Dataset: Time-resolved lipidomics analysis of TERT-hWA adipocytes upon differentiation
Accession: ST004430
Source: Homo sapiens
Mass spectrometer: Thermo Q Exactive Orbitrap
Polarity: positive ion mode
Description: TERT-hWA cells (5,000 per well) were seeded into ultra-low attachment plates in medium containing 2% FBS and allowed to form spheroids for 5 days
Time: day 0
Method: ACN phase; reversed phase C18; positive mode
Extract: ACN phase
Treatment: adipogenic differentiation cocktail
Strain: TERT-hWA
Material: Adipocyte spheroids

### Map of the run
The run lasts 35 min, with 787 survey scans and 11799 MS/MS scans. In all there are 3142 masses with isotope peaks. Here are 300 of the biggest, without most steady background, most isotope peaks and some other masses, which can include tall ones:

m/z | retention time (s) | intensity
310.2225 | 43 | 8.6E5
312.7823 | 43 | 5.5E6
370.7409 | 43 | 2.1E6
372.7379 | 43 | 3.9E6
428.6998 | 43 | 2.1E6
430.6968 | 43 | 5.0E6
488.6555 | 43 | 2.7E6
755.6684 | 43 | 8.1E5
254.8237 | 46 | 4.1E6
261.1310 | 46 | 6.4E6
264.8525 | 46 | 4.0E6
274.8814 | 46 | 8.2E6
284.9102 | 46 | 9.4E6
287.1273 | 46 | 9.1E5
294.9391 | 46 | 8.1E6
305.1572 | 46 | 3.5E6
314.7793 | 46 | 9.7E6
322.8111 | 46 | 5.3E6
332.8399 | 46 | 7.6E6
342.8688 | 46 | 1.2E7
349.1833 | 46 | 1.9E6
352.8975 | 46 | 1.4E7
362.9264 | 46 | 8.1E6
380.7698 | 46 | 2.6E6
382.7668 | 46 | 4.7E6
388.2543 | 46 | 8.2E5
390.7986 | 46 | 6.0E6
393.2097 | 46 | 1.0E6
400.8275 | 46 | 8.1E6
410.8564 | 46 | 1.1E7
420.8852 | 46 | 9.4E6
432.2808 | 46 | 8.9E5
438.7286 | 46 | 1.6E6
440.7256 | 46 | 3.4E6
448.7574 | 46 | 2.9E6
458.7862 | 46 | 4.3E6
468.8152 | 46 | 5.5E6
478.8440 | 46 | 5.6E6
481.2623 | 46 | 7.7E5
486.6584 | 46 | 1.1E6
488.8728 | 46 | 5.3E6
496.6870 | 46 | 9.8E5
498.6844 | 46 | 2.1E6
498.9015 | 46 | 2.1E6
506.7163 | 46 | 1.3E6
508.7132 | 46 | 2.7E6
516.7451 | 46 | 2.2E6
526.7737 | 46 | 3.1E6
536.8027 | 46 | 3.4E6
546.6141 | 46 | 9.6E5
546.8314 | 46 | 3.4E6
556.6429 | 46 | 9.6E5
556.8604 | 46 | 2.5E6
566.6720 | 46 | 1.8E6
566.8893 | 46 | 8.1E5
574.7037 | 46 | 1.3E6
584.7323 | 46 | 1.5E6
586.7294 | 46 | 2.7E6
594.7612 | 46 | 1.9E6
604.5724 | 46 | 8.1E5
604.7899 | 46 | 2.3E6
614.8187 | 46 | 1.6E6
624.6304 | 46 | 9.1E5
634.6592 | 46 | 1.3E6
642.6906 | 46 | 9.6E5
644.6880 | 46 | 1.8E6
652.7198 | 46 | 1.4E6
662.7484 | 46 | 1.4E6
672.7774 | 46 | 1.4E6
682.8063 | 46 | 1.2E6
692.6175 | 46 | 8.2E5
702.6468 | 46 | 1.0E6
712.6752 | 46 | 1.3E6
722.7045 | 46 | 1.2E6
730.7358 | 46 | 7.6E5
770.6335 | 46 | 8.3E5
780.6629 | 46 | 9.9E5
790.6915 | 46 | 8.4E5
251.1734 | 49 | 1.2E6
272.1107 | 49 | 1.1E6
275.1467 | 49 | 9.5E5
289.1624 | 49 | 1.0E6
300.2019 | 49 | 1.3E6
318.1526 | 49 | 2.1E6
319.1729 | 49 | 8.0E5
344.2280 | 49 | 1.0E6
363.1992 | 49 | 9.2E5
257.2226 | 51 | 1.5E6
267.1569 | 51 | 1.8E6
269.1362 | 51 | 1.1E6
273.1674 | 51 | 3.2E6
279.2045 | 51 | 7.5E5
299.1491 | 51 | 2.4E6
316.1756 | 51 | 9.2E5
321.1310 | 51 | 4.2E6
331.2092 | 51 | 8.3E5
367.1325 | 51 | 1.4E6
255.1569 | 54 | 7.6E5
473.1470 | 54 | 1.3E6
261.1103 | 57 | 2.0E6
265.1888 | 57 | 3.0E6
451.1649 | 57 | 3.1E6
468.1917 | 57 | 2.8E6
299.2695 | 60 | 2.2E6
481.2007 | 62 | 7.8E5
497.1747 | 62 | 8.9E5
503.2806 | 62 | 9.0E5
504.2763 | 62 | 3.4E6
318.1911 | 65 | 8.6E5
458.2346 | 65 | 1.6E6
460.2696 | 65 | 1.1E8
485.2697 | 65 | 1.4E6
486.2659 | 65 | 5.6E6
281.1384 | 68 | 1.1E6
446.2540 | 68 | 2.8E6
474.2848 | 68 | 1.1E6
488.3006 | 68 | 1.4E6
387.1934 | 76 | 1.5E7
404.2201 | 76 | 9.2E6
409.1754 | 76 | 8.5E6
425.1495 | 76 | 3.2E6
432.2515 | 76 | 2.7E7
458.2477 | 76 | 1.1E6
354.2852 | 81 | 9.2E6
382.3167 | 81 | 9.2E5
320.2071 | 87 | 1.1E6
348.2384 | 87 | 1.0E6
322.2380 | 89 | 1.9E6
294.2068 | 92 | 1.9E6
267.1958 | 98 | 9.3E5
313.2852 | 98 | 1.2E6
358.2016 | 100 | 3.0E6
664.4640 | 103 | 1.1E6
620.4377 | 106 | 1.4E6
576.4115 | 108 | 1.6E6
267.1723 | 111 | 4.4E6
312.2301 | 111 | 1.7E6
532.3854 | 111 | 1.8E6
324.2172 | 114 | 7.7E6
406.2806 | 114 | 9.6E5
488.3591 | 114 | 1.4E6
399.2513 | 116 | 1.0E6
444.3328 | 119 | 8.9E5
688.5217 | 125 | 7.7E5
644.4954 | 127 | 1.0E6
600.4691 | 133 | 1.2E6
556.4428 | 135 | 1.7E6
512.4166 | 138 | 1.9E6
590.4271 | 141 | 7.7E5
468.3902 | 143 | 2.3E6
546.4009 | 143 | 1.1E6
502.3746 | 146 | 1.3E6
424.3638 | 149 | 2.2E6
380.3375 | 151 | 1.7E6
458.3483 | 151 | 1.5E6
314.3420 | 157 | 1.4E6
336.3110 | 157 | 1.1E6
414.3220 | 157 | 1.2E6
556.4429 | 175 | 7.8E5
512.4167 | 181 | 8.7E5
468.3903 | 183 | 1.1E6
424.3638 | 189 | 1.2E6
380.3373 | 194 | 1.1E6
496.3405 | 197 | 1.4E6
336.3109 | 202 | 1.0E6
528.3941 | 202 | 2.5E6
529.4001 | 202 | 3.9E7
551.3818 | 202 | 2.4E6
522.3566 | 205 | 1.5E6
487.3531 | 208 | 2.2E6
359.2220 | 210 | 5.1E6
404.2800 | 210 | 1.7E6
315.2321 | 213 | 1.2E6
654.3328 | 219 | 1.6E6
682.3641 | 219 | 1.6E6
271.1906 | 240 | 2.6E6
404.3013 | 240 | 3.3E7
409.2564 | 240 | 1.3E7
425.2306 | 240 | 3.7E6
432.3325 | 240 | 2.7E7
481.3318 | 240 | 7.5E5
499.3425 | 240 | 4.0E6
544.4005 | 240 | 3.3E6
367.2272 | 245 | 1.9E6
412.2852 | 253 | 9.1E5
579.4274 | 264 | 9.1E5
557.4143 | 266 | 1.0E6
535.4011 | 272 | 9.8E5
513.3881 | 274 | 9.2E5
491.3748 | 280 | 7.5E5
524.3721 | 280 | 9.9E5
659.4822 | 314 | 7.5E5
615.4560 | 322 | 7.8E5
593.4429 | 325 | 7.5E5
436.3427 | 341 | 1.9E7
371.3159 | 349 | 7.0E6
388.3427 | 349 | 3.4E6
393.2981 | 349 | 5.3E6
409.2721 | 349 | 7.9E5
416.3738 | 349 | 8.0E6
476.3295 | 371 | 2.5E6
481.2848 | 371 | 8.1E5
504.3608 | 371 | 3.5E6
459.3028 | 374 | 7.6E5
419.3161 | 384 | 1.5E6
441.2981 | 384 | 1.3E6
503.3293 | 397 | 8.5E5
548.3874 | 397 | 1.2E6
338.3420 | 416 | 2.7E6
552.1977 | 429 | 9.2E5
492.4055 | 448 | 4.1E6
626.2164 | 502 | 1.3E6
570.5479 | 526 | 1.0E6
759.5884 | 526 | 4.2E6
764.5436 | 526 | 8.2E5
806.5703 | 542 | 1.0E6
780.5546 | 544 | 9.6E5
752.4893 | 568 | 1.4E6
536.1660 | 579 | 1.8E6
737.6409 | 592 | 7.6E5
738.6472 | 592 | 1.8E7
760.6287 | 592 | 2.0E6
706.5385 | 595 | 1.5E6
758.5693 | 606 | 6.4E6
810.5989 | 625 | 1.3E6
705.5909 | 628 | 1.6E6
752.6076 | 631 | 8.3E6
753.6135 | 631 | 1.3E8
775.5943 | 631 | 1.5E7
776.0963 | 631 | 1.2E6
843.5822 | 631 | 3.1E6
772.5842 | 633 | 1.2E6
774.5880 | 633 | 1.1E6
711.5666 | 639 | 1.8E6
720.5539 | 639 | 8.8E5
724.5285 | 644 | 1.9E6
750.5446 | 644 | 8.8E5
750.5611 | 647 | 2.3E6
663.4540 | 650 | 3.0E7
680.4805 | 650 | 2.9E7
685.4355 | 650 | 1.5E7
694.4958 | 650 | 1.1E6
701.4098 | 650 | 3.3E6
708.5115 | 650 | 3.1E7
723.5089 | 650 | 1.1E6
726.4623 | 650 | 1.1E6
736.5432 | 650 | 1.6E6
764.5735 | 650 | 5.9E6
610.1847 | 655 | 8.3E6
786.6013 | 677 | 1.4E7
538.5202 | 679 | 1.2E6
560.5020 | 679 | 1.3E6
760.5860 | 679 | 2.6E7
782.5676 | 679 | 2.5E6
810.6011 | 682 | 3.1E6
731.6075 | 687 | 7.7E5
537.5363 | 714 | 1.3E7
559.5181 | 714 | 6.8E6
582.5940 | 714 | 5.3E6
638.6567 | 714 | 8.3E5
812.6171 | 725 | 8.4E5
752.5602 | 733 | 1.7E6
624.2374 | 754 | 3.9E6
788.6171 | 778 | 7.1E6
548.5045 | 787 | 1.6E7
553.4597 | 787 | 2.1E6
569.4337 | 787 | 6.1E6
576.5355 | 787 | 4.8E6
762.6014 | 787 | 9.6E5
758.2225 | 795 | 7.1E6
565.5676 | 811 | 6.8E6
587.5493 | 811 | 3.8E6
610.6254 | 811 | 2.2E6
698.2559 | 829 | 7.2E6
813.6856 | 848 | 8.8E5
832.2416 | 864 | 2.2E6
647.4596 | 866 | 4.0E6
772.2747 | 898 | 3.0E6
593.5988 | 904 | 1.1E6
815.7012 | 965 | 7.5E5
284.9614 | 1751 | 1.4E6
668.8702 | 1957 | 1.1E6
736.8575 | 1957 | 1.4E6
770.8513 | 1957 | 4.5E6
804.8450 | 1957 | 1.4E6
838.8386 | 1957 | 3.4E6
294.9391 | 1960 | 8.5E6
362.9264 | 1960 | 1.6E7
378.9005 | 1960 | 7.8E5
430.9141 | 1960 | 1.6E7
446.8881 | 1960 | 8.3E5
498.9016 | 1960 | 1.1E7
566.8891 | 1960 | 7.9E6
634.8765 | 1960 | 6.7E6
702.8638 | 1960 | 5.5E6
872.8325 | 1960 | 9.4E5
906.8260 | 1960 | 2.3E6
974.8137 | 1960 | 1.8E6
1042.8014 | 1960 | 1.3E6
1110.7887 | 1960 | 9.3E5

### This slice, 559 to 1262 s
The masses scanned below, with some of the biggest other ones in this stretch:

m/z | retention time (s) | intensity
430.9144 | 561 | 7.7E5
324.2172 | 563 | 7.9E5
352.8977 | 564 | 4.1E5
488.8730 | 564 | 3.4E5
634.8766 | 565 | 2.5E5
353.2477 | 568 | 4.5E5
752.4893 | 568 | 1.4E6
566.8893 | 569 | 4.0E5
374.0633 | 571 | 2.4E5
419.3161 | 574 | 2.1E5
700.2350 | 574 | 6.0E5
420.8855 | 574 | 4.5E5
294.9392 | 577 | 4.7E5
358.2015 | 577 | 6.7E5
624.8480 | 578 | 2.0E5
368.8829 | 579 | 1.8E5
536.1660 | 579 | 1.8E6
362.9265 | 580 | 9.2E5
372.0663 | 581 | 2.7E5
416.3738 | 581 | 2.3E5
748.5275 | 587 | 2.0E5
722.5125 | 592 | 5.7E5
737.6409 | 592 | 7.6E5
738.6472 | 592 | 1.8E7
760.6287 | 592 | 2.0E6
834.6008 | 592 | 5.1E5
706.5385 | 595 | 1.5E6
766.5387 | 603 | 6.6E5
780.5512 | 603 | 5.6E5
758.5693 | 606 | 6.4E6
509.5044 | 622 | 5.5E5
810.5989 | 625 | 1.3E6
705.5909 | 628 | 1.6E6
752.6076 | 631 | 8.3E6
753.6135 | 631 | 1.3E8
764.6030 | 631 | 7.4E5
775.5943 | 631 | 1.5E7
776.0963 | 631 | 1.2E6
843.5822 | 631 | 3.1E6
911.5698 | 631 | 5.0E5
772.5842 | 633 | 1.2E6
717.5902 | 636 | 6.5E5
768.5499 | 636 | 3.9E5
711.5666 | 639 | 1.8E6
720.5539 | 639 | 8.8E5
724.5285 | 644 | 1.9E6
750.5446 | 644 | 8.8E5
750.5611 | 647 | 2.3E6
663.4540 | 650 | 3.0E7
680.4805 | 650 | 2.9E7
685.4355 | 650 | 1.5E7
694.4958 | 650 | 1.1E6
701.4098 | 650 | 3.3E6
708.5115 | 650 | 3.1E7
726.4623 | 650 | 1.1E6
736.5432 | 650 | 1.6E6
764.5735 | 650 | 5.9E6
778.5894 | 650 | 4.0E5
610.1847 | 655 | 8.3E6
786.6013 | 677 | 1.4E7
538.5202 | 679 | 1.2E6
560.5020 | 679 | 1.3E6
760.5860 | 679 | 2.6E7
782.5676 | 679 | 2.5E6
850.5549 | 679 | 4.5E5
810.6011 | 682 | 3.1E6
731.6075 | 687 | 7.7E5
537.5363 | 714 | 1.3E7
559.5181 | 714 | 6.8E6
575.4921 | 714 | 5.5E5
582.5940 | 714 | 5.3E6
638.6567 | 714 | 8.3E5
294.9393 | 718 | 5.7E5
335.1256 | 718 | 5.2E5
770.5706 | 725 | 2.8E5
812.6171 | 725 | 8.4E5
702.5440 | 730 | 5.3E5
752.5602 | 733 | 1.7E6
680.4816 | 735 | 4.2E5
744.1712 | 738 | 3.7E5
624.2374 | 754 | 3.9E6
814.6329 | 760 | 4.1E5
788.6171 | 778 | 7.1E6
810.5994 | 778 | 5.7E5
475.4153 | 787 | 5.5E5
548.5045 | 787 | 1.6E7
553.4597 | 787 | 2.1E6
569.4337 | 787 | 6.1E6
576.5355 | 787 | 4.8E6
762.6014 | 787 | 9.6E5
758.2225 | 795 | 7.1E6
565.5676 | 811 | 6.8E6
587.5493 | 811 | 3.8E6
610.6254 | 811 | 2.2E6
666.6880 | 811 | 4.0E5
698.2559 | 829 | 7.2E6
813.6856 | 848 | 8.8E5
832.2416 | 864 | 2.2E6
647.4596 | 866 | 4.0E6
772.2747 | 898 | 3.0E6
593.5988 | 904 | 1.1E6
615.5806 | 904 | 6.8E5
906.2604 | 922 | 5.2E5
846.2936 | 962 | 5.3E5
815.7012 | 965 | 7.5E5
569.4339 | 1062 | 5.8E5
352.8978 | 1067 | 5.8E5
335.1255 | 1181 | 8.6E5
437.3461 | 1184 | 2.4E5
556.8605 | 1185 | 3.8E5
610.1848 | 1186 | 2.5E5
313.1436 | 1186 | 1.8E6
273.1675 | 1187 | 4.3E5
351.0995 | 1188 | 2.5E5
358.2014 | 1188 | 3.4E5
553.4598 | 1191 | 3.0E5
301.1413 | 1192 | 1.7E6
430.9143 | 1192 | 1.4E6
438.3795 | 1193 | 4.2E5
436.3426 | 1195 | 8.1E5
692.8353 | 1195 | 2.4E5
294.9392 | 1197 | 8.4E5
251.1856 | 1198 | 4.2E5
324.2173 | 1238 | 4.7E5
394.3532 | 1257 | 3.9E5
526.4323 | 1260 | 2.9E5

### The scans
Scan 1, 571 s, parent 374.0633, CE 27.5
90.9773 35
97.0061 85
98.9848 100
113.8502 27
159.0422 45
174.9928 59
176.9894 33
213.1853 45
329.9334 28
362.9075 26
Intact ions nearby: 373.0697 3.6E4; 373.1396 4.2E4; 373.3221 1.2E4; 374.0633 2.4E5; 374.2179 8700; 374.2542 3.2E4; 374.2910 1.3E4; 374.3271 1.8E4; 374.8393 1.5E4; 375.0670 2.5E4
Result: Likely inorganic or metal-containing ion. This scan alone may not settle the call. Estimated probability 0.78.

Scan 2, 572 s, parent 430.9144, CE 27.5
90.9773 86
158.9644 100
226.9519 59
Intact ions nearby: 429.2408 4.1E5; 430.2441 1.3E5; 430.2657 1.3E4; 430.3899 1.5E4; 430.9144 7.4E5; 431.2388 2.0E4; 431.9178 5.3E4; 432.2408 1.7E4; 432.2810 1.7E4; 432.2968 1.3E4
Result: Likely salt cluster ion. Estimated probability 0.84.

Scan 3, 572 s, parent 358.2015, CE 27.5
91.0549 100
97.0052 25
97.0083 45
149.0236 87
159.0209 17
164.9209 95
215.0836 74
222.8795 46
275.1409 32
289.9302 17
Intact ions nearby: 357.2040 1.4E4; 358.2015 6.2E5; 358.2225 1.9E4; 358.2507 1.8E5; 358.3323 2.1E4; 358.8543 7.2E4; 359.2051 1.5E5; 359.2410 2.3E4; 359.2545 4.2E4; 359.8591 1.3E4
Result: Ion formula probably C21H28NO4+. The call may need more than this one scan. Much of the strong signal is not assigned to this ion.

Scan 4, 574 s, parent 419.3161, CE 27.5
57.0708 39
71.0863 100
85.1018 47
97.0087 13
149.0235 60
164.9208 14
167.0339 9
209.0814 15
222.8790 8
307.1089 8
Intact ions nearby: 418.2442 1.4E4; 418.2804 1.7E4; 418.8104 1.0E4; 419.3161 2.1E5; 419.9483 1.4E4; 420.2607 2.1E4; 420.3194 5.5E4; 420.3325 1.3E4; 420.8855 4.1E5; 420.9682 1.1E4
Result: Low-mass fragments fit 149.0235 C8H5O3+, 85.1018 C6H13+. Commonly read as 149.0235 (phthalate), though other structures fit. No formula scored well. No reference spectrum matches.

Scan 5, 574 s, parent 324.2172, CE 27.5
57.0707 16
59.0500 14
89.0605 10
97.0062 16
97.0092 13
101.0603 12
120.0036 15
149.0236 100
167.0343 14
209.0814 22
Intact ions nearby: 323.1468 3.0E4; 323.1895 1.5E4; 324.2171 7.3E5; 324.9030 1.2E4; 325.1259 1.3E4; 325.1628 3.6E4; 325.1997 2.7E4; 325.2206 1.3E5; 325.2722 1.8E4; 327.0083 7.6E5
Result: C18H30NO4+; most likely C18H26O4 as [M+NH4]+. No structure assigned. Estimated probability 0.73. Likely class: Benzene and substituted derivatives.
Peak assignments:
  m/z 57.0707 C4H9+
  m/z 59.0500 C3H7O+
  m/z 101.0603 C5H9O2+
  m/z 149.0236 C8H5O3+
  m/z 167.0343 C8H7O4+
  m/z 209.0814 C11H13O4+
Possible structures for C18H26O4 [M+NH4]+ (probability):
  2-O-heptyl 1-O-propyl benzene-1,2-dicarboxylate, CCCCCCCOC(=O)c1ccccc1C(=O)OCCC 0.16
  CCCOC(=O)c1ccccc1C(=O)OC(C(C)C)C(C)C 0.06
  4-O-heptyl 1-O-propyl benzene-1,4-dicarboxylate, CCCCCCCOC(=O)c1ccc(C(=O)OCCC)cc1 0.05
  3-O-heptyl 1-O-propyl benzene-1,3-dicarboxylate, CCCCCCCOC(=O)c1cccc(C(=O)OCCC)c1 0.03
  not listed 0.70

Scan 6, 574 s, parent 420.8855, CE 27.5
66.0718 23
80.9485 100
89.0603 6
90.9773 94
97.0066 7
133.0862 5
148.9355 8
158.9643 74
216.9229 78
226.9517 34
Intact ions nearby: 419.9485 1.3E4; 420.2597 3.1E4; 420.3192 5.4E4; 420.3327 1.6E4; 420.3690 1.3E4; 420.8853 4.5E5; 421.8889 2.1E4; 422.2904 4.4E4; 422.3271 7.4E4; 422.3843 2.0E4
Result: Likely inorganic or metal-containing ion. Estimated probability 0.80.

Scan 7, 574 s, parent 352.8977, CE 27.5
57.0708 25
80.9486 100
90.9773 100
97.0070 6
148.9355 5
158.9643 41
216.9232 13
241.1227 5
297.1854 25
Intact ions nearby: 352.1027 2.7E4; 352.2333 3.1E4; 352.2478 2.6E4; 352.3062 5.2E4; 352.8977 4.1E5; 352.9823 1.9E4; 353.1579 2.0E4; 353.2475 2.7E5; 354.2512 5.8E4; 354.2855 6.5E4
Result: Likely inorganic or metal-containing ion. Estimated probability 0.80.

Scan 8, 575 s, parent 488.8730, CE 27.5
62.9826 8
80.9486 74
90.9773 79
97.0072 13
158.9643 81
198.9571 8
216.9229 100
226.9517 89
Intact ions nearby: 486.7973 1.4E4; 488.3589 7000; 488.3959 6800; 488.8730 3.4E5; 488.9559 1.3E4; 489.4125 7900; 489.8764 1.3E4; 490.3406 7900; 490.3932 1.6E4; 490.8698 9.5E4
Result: Likely inorganic or metal-containing ion. Estimated probability 0.80.

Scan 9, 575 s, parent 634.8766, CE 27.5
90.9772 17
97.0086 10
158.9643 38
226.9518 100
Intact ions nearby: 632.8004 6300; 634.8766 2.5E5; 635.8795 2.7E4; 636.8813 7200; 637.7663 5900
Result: Likely salt cluster ion. Estimated probability 0.80.

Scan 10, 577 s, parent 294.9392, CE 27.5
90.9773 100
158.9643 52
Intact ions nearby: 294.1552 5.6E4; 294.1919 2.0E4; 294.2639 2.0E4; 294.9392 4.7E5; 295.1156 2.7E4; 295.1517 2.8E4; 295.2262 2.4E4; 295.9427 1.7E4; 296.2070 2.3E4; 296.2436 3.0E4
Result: Likely salt cluster ion. Estimated probability 0.80.

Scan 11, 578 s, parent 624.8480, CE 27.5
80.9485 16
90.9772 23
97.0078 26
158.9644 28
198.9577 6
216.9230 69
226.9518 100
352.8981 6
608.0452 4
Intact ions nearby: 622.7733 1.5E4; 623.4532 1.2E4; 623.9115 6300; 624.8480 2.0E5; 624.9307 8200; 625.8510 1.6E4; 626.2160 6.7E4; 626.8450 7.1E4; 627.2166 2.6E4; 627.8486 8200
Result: Likely inorganic or metal-containing ion. Estimated probability 0.80.

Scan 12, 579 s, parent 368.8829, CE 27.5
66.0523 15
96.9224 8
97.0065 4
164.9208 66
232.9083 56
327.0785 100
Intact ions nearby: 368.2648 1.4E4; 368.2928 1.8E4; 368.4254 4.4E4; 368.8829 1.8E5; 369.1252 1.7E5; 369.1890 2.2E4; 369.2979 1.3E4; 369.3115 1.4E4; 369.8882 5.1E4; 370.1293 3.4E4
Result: Likely inorganic or metal-containing ion. Estimated probability 0.80. The spectrum may be mixed.

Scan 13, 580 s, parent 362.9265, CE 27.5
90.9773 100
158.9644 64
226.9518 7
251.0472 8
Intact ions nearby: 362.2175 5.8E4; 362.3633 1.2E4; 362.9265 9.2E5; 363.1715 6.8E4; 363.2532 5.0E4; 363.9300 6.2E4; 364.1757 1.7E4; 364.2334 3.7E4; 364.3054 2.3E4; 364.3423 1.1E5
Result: Likely salt cluster ion. Estimated probability 0.94.

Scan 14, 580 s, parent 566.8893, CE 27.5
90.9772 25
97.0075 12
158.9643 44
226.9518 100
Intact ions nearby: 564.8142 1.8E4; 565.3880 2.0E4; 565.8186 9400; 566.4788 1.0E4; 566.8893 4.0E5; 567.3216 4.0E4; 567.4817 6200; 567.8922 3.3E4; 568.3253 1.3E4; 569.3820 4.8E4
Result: Likely salt cluster ion. Estimated probability 0.80.

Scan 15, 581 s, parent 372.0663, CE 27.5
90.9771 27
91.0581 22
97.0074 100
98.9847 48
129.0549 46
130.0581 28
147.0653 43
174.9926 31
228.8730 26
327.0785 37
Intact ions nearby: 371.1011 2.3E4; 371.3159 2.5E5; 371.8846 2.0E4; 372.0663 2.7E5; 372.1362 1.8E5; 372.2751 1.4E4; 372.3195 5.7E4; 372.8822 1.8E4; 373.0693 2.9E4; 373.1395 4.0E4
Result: Low-mass fragments fit 147.0653 C6H11O4+, 129.0549 C6H9O3+. Tentative formulas, best first: C15H19NO6PS+, score 0.16. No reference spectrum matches. The spectrum may be mixed.

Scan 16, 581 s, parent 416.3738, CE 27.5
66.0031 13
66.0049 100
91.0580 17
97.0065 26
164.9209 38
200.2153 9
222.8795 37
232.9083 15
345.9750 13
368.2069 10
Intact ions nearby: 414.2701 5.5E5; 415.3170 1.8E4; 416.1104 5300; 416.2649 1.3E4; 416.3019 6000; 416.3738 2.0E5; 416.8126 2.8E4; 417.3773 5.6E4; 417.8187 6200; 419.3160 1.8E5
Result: Ion formula probably C24H50NO4+. This scan alone may not settle the call. Much of the strong signal is not assigned to this ion.

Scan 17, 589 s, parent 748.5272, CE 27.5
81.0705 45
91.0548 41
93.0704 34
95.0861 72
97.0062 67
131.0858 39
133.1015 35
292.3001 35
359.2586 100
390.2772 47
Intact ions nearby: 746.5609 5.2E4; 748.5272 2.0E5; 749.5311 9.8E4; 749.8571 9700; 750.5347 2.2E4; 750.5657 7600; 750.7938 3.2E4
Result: Ion formula probably C43H75NO7P+. Estimated probability 0.53.
Peak assignments:
  m/z 81.0705 C6H9+
  m/z 91.0548 C7H7+
  m/z 93.0704 C7H9+
  m/z 95.0861 C7H11+
  m/z 131.0858 C10H11+
  m/z 133.1015 C10H13+
  m/z 292.3001 C20H38N+
  m/z 359.2586 C23H35O3+
  m/z 390.2772 C20H41NO4P+

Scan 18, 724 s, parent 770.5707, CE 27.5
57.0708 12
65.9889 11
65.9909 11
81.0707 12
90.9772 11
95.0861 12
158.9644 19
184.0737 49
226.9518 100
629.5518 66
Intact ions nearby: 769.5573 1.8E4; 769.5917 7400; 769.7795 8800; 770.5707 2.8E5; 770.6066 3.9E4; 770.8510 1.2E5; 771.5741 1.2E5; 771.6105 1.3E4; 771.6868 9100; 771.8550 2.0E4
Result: Composition C43H81NO8P+; not identified further. Much of the strong signal is not assigned to this ion.

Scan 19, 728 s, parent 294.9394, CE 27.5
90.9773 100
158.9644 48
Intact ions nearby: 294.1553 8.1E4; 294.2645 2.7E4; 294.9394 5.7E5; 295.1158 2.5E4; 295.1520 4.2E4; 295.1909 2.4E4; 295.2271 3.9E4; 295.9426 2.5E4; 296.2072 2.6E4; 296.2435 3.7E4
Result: Likely salt cluster ion. Estimated probability 0.80.

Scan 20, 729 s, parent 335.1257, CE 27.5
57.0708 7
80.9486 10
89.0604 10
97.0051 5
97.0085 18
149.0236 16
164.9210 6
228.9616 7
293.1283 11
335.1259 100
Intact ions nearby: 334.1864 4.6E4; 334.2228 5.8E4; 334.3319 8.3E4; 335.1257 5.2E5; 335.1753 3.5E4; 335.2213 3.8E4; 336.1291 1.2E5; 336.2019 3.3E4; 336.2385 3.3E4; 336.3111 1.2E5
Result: Composition C19H20NaO4+; not identified further. Another ion of the same compound would help confirm this.

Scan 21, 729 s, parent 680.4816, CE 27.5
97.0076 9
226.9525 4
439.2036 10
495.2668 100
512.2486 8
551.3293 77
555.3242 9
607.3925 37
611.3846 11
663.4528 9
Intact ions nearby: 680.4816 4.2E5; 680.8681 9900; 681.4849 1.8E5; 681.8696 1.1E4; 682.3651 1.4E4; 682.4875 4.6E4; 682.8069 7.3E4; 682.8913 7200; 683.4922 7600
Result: [M+NH4]+ of C42H63O4P; best candidate, uncertain: Tris(2,4-di-tert-butylphenyl)phosphate, CC(C)(C)c1ccc(OP(=O)(Oc2ccc(C(C)(C)C)cc2C(C)(C)C)Oc2ccc(C(C)(C)C)cc2C(C)(C)C)c(C(C)(C)C)c1. Estimated probability 0.63. Likely class: Organic phosphoric acids and derivatives.
Peak assignments:
  m/z 439.2036 C26H32O4P+
  m/z 495.2668 C30H40O4P+
  m/z 551.3293 C34H48O4P+
  m/z 607.3925 C38H56O4P+ (loss of C4H11N)
Possible structures for C42H63O4P [M+NH4]+ (probability):
  Tris(2,4-di-tert-butylphenyl)phosphate, CC(C)(C)c1ccc(OP(=O)(Oc2ccc(C(C)(C)C)cc2C(C)(C)C)Oc2ccc(C(C)(C)C)cc2C(C)(C)C)c(C(C)(C)C)c1 0.63
  not listed 0.37

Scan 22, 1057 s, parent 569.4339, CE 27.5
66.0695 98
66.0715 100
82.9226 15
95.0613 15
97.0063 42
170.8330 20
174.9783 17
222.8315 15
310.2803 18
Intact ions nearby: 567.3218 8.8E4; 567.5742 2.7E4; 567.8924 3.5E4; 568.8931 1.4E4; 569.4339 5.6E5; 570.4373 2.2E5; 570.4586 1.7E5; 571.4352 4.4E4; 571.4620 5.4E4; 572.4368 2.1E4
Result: Composition C35H62KO3+; not identified further. Another ion of the same compound would help confirm this. Much of the strong signal is not assigned to this ion.

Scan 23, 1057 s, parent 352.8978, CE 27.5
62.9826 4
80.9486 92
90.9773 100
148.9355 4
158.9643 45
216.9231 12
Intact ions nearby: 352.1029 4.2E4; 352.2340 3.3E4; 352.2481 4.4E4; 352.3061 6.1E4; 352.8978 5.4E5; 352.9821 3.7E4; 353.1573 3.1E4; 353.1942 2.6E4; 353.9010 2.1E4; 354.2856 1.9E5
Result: Likely inorganic or metal-containing ion. Estimated probability 0.80.

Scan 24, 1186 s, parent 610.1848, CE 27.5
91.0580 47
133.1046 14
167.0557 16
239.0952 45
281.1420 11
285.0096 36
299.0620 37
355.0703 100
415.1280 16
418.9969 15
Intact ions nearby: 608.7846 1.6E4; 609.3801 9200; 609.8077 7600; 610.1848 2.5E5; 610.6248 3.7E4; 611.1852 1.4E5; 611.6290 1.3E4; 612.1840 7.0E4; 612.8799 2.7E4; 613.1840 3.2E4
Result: Likely siloxane background ion. Estimated probability 0.95.

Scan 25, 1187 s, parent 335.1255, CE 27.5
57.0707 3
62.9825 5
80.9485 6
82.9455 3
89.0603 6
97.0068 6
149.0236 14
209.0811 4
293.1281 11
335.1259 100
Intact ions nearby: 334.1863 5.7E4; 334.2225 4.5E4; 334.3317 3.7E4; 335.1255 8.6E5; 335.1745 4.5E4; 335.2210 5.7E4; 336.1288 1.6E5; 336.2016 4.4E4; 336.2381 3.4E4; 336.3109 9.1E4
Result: Composition C19H20NaO4+; not identified further. Another ion of the same compound would help confirm this.

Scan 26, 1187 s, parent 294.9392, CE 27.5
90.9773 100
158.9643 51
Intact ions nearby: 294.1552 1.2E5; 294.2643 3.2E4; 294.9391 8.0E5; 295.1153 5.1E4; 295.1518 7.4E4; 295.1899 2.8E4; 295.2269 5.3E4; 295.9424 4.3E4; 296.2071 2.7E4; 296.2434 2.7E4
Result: Likely salt cluster ion. Estimated probability 0.80.

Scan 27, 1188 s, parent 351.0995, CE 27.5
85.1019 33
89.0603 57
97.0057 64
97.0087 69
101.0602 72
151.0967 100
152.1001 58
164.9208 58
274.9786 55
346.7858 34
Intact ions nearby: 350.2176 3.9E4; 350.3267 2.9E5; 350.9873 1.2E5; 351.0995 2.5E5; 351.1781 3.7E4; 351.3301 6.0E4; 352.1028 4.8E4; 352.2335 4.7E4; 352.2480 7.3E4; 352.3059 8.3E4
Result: Composition C19H20KO4+; not identified further. Another ion of the same compound would help confirm this. The spectrum may be mixed.

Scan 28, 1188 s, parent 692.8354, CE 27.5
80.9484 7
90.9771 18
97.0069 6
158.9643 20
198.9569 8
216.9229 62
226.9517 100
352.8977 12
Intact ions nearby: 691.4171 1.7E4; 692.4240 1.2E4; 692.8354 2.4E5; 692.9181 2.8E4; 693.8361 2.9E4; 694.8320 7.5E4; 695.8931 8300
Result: Likely inorganic or metal-containing ion. Estimated probability 0.80.

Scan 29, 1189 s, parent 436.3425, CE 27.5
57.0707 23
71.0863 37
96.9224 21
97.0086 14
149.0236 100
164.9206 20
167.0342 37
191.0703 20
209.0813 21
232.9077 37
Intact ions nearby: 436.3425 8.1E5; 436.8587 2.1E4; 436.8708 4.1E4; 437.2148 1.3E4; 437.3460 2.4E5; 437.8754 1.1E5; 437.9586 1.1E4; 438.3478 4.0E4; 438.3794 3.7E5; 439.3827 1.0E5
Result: [M+NH4]+ of C26H42O4; a weak lead is Diisononyl phthalate, CC(C)CCCCCCOC(=O)c1ccccc1C(=O)OCCCCCCC(C)C or something close to it. Estimated probability 0.67. Likely class: Benzene and substituted derivatives.
Peak assignments:
  m/z 57.0707 C4H9+
  m/z 71.0863 C5H11+
  m/z 149.0236 C8H5O3+
  m/z 167.0342 C8H7O4+
  m/z 191.0703 C11H11O3+
  m/z 209.0813 C11H13O4+
Possible structures for C26H42O4 [M+NH4]+ (probability):
  Diisononyl phthalate, CC(C)CCCCCCOC(=O)c1ccccc1C(=O)OCCCCCCC(C)C 0.26
  3-O-pentadecyl 1-O-propyl benzene-1,3-dicarboxylate, CCCCCCCCCCCCCCCOC(=O)c1cccc(C(=O)OCCC)c1 0.03
  Dinonyl phthalate, CCCCCCCCCOC(=O)c1ccccc1C(=O)OCCCCCCCCC 0.03
  Octyl decyl phthalate, CCCCCCCCCCOC(=O)c1ccccc1C(=O)OCCCCCCCC 0.03
  not listed 0.65

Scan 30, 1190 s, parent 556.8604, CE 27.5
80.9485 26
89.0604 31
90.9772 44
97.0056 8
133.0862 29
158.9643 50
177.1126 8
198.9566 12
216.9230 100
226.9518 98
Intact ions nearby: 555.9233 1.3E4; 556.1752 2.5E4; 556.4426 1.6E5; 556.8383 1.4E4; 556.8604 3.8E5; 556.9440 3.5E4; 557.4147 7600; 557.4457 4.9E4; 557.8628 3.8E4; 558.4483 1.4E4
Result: Likely inorganic or metal-containing ion. Estimated probability 0.80.

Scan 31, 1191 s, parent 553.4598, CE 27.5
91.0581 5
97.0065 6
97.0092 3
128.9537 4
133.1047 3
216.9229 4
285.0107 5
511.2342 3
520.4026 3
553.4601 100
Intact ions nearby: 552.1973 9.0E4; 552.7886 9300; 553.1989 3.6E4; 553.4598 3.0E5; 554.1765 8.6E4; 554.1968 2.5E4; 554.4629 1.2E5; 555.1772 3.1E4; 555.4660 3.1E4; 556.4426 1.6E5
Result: Composition C35H62NaO3+; not identified further. Another ion of the same compound would help confirm this.

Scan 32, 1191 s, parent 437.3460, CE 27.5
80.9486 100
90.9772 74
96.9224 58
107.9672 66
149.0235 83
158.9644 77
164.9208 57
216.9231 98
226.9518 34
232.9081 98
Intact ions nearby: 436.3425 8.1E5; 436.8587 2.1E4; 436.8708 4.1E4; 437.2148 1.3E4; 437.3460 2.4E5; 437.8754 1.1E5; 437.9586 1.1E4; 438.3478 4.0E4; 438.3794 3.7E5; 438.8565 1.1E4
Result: Composition C26H46NO4+; not identified further. The selected precursor is its M+1 isotope peak.

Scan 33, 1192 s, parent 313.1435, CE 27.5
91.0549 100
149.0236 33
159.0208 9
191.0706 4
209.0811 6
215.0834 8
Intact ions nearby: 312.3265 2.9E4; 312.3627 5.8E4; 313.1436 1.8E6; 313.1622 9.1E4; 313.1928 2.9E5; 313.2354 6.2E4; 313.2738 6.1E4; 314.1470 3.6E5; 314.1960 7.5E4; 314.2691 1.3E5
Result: [M+H]+ of C19H20O4; probably Benzyl butyl phthalate, CCCCOC(=O)c1ccccc1C(=O)OCc1ccccc1 or a near isomer. Estimated probability 0.83. Likely class: Benzene and substituted derivatives.
Peak assignments:
  m/z 91.0549 C7H7+
  m/z 149.0236 C8H5O3+
  m/z 191.0706 C11H11O3+
  m/z 209.0811 C11H13O4+

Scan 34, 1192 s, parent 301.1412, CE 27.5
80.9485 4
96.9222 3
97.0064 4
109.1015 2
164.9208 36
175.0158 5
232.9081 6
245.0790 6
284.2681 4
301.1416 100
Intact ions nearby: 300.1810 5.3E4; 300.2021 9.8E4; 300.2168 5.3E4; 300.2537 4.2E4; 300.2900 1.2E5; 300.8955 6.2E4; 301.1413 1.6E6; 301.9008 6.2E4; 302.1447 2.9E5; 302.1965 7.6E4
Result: Ion formula probably C16H22NaO4+. This scan alone may not settle the call.

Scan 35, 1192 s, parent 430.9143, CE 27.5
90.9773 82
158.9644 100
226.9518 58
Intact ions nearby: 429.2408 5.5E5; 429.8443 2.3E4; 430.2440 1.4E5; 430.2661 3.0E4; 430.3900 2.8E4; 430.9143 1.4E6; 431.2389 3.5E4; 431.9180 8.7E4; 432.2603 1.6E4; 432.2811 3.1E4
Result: Likely salt cluster ion. Estimated probability 0.84.

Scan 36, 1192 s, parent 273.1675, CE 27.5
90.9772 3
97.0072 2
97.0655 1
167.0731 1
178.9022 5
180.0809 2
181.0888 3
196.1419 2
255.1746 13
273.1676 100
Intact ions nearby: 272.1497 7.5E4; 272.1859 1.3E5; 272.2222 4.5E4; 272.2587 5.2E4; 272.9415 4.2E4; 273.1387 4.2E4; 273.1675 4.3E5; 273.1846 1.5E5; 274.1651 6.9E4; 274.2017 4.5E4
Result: Composition C12H26NaO5+; not identified further. Another ion of the same compound would help confirm this.

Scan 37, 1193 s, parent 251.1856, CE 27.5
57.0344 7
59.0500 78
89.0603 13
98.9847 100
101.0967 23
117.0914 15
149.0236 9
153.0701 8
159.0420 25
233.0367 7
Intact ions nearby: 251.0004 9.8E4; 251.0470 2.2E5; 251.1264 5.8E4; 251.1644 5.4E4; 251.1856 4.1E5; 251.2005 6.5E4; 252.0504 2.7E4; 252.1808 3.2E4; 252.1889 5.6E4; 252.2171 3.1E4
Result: C12H27O5+; most likely C12H26O5 as [M+H]+. No structure assigned. Estimated probability 0.98. Likely class: Organooxygen compounds. The spectrum may be mixed.
Peak assignments:
  m/z 57.0344 C3H5O+
  m/z 59.0500 C3H7O+
  m/z 89.0603 C4H9O2+
  m/z 101.0967 C6H13O+
  m/z 117.0914 C6H13O2+
Possible structures for C12H26O5 [M+H]+ (probability):
  Tetrapropylene glycol, CC(O)COC(C)COC(C)COC(C)CO 0.31
  1-[2-[2-(2-hydroxypropoxy)propoxy]propoxy]propan-2-ol, CC(O)COCC(C)OCC(C)OCC(C)O 0.06
  3-[3-[3-(3-hydroxypropoxy)propoxy]propoxy]propan-1-ol, OCCCOCCCOCCCOCCCO 0.05
  CC(O)COC(C)COCC(C)OCC(C)O 0.03
  not listed 0.55

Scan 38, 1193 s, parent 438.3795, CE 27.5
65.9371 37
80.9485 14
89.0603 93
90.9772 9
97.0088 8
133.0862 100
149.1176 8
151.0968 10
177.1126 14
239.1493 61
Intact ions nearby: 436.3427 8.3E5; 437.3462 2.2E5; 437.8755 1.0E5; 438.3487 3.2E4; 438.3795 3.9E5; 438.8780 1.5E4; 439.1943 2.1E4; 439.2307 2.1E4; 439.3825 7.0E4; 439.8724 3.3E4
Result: C23H52NO6+; most likely C23H48O6 as [M+NH4]+. No structure assigned. Estimated probability 0.89.
Peak assignments:
  m/z 149.1176 C7H17O3+
  m/z 151.0968 C6H15O4+
  m/z 239.1493 C10H23O6+

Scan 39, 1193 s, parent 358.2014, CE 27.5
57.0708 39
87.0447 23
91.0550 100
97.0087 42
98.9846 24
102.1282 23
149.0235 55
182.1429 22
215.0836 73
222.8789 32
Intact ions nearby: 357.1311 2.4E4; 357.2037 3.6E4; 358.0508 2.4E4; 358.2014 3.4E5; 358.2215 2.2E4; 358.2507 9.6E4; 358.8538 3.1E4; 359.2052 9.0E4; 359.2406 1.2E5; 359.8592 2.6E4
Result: Ion formula probably C21H28NO4+.

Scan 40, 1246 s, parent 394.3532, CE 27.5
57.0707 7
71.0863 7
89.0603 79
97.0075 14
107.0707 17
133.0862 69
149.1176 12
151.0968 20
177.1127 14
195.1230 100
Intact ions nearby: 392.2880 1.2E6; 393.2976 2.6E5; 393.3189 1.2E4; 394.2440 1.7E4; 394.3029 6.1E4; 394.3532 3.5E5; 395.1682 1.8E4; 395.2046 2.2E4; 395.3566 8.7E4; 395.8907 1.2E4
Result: C21H48NO5+; most likely C21H44O5 as [M+NH4]+. No structure assigned. Estimated probability 0.95.
Peak assignments:
  m/z 57.0707 C4H9+
  m/z 71.0863 C5H11+
  m/z 107.0707 C4H11O3+
  m/z 149.1176 C7H17O3+
  m/z 151.0968 C6H15O4+
  m/z 195.1230 C8H19O5+
Possible structures for C21H44O5 [M+NH4]+ (probability):
  2-[2-[2-(2-tridecoxyethoxy)ethoxy]ethoxy]ethanol, CCCCCCCCCCCCCOCCOCCOCCOCCO 0.13
  2-[2-[2-(2-tridecan-7-yloxyethoxy)ethoxy]ethoxy]ethanol, CCCCCCC(CCCCCC)OCCOCCOCCOCCO 0.06
  CCCCCCCCCCCC(C)OCCOCCOCCOCCO (in silico) 0.04
  not listed 0.77

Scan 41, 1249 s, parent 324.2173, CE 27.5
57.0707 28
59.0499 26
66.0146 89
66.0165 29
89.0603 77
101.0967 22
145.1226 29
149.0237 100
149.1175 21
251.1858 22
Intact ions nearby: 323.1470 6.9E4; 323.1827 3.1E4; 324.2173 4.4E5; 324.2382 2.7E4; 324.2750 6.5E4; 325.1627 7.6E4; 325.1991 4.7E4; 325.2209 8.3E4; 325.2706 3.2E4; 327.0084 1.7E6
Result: Composition C18H30NO4+; not identified further. Estimated probability 0.96.
Peak assignments:
  m/z 57.0707 C4H9+
  m/z 59.0499 C3H7O+
  m/z 101.0967 C6H13O+
  m/z 145.1226 C8H17O2+
  m/z 149.0237 C8H5O3+
  m/z 149.1175 C7H17O3+

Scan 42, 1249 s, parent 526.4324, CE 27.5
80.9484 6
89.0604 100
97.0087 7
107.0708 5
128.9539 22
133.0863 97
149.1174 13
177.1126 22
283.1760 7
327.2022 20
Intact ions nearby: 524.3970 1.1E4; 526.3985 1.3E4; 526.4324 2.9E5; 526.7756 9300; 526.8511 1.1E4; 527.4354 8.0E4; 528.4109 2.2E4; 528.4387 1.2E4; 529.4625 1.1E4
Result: C27H60NO8+; most likely C27H56O8 as [M+NH4]+. No structure assigned. Estimated probability 0.91.
Peak assignments:
  m/z 107.0708 C4H11O3+
  m/z 149.1174 C7H17O3+
  m/z 283.1760 C12H27O7+
  m/z 327.2022 C14H31O8+
Possible structures for C27H56O8 [M+NH4]+ (probability):
  CCCCCCCCCCCCCOCCOCCOCCOCCOCCOCCOCCO 0.27
  CC(C)CCCCCCCCCCOCCOCCOCCOCCOCCOCCOCCO 0.07
  CCCCCCCCCCCC(C)OCCOCCOCCOCCOCCOCCOCCO (in silico) 0.04
  not listed 0.62

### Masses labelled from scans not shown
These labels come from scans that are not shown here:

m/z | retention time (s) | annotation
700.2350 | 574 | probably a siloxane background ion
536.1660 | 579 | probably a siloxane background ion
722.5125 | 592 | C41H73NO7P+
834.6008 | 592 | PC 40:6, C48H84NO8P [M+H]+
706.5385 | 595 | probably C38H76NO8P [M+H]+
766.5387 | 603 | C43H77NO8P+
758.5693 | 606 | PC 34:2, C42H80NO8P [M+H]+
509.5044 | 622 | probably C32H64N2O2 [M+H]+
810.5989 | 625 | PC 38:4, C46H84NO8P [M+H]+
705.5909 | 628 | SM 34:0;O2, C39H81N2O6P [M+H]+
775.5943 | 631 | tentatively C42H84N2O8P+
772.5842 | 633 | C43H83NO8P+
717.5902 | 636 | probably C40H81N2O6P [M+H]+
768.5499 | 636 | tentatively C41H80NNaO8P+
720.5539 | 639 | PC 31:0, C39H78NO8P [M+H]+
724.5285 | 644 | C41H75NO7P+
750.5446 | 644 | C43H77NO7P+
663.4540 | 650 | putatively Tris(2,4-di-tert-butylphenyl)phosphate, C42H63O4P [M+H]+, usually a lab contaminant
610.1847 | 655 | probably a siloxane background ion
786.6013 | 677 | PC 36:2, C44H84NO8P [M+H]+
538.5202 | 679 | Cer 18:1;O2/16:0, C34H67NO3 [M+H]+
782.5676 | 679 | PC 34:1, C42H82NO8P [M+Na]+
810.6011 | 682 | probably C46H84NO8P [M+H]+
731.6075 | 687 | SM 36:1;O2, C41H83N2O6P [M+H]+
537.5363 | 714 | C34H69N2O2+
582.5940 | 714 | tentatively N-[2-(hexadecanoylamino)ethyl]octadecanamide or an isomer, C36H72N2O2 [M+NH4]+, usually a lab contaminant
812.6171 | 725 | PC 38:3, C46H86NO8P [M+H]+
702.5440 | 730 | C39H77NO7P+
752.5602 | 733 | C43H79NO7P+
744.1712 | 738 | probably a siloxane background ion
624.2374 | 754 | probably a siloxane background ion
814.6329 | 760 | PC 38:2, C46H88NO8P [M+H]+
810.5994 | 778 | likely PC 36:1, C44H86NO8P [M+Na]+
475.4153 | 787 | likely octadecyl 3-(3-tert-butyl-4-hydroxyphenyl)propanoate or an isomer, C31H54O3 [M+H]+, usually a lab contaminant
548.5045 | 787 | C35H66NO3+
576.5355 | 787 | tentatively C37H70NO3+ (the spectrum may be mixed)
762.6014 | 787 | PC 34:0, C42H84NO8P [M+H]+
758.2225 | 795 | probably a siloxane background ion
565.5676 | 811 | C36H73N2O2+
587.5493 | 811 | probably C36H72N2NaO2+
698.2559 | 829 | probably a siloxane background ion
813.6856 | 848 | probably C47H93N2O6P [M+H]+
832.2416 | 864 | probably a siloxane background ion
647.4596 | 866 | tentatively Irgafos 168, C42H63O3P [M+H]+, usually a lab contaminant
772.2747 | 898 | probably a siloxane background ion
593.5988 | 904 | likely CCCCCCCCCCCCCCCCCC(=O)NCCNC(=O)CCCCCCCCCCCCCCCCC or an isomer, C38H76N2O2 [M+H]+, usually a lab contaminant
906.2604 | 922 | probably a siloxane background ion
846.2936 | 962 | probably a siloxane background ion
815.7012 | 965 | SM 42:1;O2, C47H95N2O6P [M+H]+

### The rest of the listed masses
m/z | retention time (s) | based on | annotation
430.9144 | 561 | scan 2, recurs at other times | probably a salt cluster ion (perhaps background, or a peak's tail)
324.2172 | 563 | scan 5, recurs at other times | probably C18H26O4 [M+NH4]+ (perhaps background, or a peak's tail)
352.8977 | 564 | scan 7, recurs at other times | probably an inorganic or metal-containing ion (perhaps background, or a peak's tail)
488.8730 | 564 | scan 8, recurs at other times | probably an inorganic or metal-containing ion (perhaps background, or a peak's tail)
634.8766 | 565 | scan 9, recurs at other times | probably a salt cluster ion (perhaps background, or a peak's tail)
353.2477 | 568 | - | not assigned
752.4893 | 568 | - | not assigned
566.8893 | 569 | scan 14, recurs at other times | probably a salt cluster ion (perhaps background, or a peak's tail)
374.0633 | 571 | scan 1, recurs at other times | probably an inorganic or metal-containing ion (perhaps background, or a peak's tail)
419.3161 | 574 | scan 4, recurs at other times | not assigned (perhaps background, or a peak's tail)
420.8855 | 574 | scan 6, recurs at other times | probably an inorganic or metal-containing ion (perhaps background, or a peak's tail)
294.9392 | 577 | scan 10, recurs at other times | probably a salt cluster ion (perhaps background, or a peak's tail)
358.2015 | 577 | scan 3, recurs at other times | tentatively C21H28NO4+ (the spectrum may be mixed) (perhaps background, or a peak's tail)
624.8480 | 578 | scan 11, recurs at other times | probably an inorganic or metal-containing ion (perhaps background, or a peak's tail)
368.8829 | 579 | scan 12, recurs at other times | probably an inorganic or metal-containing ion (perhaps background, or a peak's tail)
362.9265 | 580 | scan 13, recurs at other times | probably a salt cluster ion (perhaps background, or a peak's tail)
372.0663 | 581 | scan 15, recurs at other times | not assigned (perhaps background, or a peak's tail)
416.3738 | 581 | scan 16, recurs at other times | tentatively C24H50NO4+ (the spectrum may be mixed) (perhaps background, or a peak's tail)
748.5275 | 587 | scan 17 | tentatively C43H75NO7P+
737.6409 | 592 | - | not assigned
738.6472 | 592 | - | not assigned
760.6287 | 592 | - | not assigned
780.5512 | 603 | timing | probably [M+Na]+ of the molecule that gives 758.5693 (PC 34:2)
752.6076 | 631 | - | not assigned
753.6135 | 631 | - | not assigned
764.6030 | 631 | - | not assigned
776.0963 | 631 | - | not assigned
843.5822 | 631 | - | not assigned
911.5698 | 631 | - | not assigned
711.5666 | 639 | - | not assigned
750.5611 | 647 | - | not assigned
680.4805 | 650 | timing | probably [M+NH4]+ of the molecule that gives 663.4540 (putatively Tris(2,4-di-tert-butylphenyl)phosphate), usually a lab contaminant
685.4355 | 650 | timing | probably [M+Na]+ of the molecule that gives 663.4540 (putatively Tris(2,4-di-tert-butylphenyl)phosphate), usually a lab contaminant
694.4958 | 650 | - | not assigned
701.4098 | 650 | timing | probably [M+K]+ of the molecule that gives 663.4540 (putatively Tris(2,4-di-tert-butylphenyl)phosphate), usually a lab contaminant
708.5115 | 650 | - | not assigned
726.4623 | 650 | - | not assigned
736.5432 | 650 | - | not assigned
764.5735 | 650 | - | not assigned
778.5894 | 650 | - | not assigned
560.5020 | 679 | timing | probably [M+Na]+ of the molecule that gives 538.5202 (Cer 18:1;O2/16:0)
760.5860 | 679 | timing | probably [M+H]+ of the molecule that gives 782.5676 (PC 34:1)
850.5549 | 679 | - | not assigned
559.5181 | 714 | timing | probably [M+Na]+ of the molecule that gives 537.5363 (C34H68N2O2)
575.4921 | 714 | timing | probably [M+K]+ of the molecule that gives 537.5363 (C34H68N2O2)
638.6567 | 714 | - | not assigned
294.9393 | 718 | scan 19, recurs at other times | probably a salt cluster ion (perhaps background, or a peak's tail)
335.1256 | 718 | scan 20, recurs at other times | probably C19H20NaO4+ (perhaps background, or a peak's tail)
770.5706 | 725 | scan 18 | probably C43H81NO8P+ (the spectrum may be mixed)
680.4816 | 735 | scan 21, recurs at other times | tentatively Tris(2,4-di-tert-butylphenyl)phosphate, C42H63O4P [M+NH4]+, usually a lab contaminant (perhaps background, or a peak's tail)
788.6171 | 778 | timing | probably [M+H]+ of the molecule that gives 810.5994 (likely PC 36:1)
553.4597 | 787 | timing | probably [M+Na]+ of the molecule that gives 548.5045 (C35H62O3)
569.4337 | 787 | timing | probably [M+K]+ of the molecule that gives 548.5045 (C35H62O3)
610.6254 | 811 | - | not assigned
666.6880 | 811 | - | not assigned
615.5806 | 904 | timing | probably [M+Na]+ of the molecule that gives 593.5988 (C38H76N2O2), usually a lab contaminant
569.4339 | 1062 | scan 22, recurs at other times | probably C35H62KO3+ (the spectrum may be mixed) (perhaps background, or a peak's tail)
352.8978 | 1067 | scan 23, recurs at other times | probably an inorganic or metal-containing ion (perhaps background, or a peak's tail)
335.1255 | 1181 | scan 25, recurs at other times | probably C19H20NaO4+ (perhaps background, or a peak's tail)
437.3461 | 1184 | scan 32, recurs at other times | perhaps an isotope peak of C26H46NO4+ (perhaps background, or a peak's tail)
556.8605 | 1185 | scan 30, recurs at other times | probably an inorganic or metal-containing ion (perhaps background, or a peak's tail)
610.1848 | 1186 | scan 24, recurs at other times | probably a siloxane background ion (perhaps background, or a peak's tail)
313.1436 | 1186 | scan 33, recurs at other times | likely Benzyl butyl phthalate or an isomer, C19H20O4 [M+H]+, usually a lab contaminant (perhaps background, or a peak's tail)
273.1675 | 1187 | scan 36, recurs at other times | probably C12H26NaO5+ (perhaps background, or a peak's tail)
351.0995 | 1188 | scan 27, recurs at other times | probably C19H20KO4+ (the spectrum may be mixed) (perhaps background, or a peak's tail)
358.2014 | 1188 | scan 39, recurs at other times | tentatively C21H28NO4+ (perhaps background, or a peak's tail)
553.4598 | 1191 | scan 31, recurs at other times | probably C35H62NaO3+ (perhaps background, or a peak's tail)
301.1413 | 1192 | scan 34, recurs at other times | tentatively C16H22NaO4+ (perhaps background, or a peak's tail)
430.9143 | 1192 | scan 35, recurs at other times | probably a salt cluster ion (perhaps background, or a peak's tail)
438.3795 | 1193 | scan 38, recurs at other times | probably C23H48O6 [M+NH4]+ (perhaps background, or a peak's tail)
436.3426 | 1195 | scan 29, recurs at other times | tentatively Diisononyl phthalate or an isomer, C26H42O4 [M+NH4]+, usually a lab contaminant (perhaps background, or a peak's tail)
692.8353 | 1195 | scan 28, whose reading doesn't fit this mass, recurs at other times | not assigned (perhaps background, or a peak's tail)
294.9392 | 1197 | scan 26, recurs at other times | probably a salt cluster ion (perhaps background, or a peak's tail)
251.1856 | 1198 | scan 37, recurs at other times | probably C12H26O5 [M+H]+ (the spectrum may be mixed) (perhaps background, or a peak's tail)
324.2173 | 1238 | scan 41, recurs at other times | C18H30NO4+ (perhaps background, or a peak's tail)
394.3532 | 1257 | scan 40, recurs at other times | probably C21H44O5 [M+NH4]+ (perhaps background, or a peak's tail)
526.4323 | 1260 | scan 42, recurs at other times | probably C27H56O8 [M+NH4]+ (perhaps background, or a peak's tail)

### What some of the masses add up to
- At 606 s, 2 masses probably come from one molecule, PC 34:2 (C42H80NO8P): 758.5693 [M+H]+ and 780.5512 [M+Na]+.
- At 650 s, 4 masses probably come from one molecule, putatively Tris(2,4-di-tert-butylphenyl)phosphate (C42H63O4P), usually a lab contaminant: 663.4540 [M+H]+, 685.4355 [M+Na]+, 680.4805 [M+NH4]+ and 701.4098 [M+K]+.
- At 679 s, 2 masses probably come from one molecule, PC 34:1 (C42H82NO8P): 782.5676 [M+Na]+ and 760.5860 [M+H]+.
- At 679 s, 2 masses probably come from one molecule, Cer 18:1;O2/16:0 (C34H67NO3): 538.5202 [M+H]+ and 560.5020 [M+Na]+.
- At 714 s, 3 masses probably come from one molecule, C34H68N2O2: 537.5363 [M+H]+, 559.5181 [M+Na]+ and 575.4921 [M+K]+.
- At 778 s, 2 masses probably come from one molecule, likely PC 36:1 (C44H86NO8P): 810.5994 [M+Na]+ and 788.6171 [M+H]+.
- At 787 s, 3 masses probably come from one molecule, C35H62O3: 548.5045 [M+NH4]+, 553.4597 [M+Na]+ and 569.4337 [M+K]+.
- At 904 s, 2 masses probably come from one molecule, likely CCCCCCCCCCCCCCCCCC(=O)NCCNC(=O)CCCCCCCCCCCCCCCCC or an isomer (C38H76N2O2), usually a lab contaminant: 593.5988 [M+H]+ and 615.5806 [M+Na]+.